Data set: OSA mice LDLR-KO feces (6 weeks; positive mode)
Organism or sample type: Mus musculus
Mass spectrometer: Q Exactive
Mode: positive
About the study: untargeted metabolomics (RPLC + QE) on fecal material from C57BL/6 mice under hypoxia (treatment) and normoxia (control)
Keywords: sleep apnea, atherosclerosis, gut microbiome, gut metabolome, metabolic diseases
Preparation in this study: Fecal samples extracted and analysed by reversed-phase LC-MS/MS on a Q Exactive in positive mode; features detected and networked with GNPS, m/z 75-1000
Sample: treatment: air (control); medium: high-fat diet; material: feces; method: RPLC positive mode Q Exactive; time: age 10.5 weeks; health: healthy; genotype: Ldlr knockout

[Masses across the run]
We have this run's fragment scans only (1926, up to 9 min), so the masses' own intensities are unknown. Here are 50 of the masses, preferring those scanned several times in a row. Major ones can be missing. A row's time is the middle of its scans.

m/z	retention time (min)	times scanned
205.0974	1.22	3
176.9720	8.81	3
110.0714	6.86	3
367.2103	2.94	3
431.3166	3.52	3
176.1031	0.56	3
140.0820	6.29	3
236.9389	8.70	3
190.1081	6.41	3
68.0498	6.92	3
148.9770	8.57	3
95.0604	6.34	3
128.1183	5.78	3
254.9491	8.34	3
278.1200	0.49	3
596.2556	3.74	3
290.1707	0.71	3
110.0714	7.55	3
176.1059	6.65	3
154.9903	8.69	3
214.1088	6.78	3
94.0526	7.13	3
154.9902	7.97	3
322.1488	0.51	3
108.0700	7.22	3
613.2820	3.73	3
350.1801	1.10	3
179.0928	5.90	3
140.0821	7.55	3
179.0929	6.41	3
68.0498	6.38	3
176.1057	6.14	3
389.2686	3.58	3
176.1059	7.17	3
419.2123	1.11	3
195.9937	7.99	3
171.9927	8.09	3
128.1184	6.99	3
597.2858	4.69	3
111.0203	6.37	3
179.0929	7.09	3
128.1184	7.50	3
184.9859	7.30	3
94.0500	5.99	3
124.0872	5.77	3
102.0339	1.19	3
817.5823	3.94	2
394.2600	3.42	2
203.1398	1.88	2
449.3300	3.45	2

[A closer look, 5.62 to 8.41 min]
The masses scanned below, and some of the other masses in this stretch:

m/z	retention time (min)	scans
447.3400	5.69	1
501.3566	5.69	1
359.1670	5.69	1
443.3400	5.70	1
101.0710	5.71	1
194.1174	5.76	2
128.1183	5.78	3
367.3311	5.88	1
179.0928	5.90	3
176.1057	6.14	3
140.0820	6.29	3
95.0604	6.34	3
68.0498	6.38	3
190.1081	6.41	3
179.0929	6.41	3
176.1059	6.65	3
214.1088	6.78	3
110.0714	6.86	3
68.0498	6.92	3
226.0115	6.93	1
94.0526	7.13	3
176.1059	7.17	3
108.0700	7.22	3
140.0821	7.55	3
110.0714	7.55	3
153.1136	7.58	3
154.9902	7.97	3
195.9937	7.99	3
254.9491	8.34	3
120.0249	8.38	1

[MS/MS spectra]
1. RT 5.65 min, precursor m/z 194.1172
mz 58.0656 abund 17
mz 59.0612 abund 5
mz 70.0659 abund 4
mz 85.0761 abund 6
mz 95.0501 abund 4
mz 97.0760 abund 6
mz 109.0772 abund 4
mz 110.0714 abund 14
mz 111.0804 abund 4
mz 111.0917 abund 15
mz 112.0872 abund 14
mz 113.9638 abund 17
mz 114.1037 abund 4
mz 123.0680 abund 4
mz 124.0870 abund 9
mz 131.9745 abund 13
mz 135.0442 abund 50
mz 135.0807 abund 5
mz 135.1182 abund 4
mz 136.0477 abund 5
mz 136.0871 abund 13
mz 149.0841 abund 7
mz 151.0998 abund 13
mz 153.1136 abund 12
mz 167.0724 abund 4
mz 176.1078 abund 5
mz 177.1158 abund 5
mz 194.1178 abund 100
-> C11H16NO2+; most likely C11H15NO2 as [M+H]+. No structure assigned.

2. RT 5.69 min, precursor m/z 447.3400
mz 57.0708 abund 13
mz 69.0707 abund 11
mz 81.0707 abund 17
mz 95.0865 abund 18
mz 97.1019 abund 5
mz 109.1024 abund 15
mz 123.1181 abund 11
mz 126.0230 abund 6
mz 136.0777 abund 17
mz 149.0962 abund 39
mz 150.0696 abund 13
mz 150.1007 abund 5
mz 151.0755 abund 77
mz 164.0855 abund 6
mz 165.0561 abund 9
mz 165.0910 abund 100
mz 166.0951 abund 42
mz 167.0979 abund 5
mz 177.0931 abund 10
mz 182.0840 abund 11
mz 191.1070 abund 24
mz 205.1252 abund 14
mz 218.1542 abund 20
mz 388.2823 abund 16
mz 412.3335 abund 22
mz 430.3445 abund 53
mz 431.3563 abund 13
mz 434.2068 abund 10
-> Fragments with one fitting formula: 123.1181 C9H15+, 109.1024 C8H13+, 97.1019 C7H13+, 95.0865 C7H11+, 81.0707 C6H9+, 69.0707 C5H9+, 57.0708 C4H9+.

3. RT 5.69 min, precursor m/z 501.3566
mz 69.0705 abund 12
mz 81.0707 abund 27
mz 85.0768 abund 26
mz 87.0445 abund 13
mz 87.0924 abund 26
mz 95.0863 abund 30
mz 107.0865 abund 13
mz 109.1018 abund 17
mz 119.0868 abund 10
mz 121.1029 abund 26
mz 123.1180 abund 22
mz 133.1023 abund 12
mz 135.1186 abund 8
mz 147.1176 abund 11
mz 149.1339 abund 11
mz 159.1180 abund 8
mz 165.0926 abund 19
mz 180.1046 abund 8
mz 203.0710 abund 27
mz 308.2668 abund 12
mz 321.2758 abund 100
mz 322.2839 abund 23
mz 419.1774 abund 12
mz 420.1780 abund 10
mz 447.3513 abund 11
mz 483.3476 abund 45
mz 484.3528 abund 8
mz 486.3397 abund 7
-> Neutral losses: H2O to 483.3476. Fragments with one fitting formula: 159.1180 C12H15+, 147.1176 C11H15+, 133.1023 C10H13+, 123.1180 C9H15+, 119.0868 C9H11+, 109.1018 C8H13+, 107.0865 C8H11+, 95.0863 C7H11+, 87.0924 C4H11N2+, 87.0445 C4H7O2+, 85.0768 C4H9N2+, 81.0707 C6H9+, 69.0705 C5H9+.

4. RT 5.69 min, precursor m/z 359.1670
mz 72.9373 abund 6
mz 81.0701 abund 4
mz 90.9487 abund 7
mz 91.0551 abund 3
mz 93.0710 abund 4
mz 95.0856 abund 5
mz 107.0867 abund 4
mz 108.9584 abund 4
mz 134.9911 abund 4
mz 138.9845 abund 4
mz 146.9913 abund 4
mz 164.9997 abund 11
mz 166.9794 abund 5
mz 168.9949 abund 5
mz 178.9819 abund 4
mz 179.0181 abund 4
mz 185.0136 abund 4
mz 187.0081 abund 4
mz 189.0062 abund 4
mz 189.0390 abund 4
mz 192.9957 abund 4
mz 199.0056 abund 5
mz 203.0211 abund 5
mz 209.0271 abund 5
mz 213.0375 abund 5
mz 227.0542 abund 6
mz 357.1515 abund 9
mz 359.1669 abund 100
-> Reads as iron adduct ion (FeC17H34NOCl+). This scan alone may not settle the call. Confidence 0.77.

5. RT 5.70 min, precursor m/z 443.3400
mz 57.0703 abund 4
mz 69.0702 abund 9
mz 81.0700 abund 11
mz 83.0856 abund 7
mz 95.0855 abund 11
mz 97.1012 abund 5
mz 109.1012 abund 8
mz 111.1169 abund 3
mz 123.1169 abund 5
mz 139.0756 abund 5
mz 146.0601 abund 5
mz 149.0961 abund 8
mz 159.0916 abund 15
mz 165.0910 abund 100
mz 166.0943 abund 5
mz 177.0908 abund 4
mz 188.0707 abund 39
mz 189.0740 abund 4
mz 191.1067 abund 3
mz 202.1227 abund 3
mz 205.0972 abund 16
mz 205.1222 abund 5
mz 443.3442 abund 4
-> Fragments with one fitting formula: 159.0916 C10H11N2+, 123.1169 C9H15+, 109.1012 C8H13+, 95.0855 C7H11+, 83.0856 C6H11+, 81.0700 C6H9+, 69.0702 C5H9+.

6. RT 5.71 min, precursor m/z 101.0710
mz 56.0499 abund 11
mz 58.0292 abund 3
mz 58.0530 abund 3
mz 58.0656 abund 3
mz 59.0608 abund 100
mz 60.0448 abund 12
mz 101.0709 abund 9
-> C4H9N2O+; most likely C4H8N2O as [M+H]+. No structure assigned. Confidence 0.81.
Peaks: m/z 56.0499 C3H6N+ (CH3NO lost) | m/z 59.0608 C2H7N2+ (C2H2O lost) | m/z 60.0448 C2H6NO+ (C2H3N lost) | m/z 101.0709 precursor

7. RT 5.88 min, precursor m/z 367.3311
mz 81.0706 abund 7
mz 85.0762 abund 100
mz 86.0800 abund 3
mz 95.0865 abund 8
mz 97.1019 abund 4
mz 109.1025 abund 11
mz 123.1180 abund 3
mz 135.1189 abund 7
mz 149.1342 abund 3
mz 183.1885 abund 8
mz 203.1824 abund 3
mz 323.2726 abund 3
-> Ion formula probably C22H43N2O2+. Confidence 0.68.
Possible structures for C22H42N2O2 [M+H]+ (probability): 12-hydroxy-N-pyrrolidin-1-yloctadec-9-enamide, CCCCCCC(O)CC=CCCCCCCCC(=O)NN1CCCC1 0.48 | something else 0.52
Peaks: m/z 81.0706 C6H9+ | m/z 85.0762 C4H9N2+ | m/z 95.0865 C7H11+ | m/z 109.1025 C8H13+

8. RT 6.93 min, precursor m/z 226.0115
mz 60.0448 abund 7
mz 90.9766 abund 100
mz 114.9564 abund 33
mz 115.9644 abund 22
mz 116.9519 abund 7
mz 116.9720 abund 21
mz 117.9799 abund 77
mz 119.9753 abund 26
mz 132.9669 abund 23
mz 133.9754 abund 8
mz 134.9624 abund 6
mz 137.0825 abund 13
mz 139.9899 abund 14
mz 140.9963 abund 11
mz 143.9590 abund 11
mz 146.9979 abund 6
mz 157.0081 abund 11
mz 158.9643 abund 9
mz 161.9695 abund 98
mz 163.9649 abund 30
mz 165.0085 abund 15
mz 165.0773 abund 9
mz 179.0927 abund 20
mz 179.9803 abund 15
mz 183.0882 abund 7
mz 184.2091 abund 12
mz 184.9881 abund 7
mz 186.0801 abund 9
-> Fragments with one fitting formula: 60.0448 C2H6NO+.

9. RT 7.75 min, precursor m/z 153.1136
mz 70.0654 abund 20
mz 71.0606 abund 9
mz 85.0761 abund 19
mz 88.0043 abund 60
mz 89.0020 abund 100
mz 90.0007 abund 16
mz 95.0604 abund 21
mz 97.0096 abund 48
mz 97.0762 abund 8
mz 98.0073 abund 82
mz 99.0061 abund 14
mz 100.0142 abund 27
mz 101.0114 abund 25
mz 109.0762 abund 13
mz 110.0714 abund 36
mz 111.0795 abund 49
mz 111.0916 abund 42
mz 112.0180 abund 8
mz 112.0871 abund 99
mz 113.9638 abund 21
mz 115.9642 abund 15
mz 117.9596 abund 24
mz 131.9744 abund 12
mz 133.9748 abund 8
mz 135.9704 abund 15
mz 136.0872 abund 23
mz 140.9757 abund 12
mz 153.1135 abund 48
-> Ion formula probably C7H13N4+. Much of the strong signal is not assigned to this ion.

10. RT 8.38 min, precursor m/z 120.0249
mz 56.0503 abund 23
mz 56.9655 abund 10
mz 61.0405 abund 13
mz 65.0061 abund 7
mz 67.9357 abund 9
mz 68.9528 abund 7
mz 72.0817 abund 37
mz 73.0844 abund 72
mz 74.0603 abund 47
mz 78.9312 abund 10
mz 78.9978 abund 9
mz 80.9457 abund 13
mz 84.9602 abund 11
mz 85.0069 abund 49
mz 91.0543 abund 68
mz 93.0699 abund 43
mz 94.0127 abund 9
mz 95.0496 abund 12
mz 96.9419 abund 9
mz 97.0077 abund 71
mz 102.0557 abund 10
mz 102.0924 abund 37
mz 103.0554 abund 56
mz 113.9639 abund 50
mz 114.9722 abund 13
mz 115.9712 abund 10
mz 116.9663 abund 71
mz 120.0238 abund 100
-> No annotation.

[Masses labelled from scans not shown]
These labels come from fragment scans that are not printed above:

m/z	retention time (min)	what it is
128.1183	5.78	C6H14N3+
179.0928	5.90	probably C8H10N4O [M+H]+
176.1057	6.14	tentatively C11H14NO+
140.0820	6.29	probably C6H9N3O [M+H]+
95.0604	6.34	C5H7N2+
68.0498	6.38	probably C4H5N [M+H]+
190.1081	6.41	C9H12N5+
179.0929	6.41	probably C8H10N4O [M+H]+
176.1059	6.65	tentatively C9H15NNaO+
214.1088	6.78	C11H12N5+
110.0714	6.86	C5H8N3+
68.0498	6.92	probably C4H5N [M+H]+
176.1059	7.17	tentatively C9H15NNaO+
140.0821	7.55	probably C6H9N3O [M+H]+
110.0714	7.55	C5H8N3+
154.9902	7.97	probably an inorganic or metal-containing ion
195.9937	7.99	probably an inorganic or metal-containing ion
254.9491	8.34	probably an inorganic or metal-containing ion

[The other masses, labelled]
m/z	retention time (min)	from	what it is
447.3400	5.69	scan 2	unknown
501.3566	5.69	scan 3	unknown
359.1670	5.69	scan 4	probably an iron adduct ion
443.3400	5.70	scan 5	unknown
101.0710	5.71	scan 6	probably C4H8N2O [M+H]+
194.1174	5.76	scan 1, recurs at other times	probably C11H15NO2 [M+H]+ (perhaps background, or a peak's tail)
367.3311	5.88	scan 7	tentatively C22H43N2O2+
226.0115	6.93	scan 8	unknown
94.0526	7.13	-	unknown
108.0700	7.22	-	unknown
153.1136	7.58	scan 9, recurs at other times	tentatively C7H13N4+ (the spectrum may be mixed) (perhaps background, or a peak's tail)
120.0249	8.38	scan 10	unknown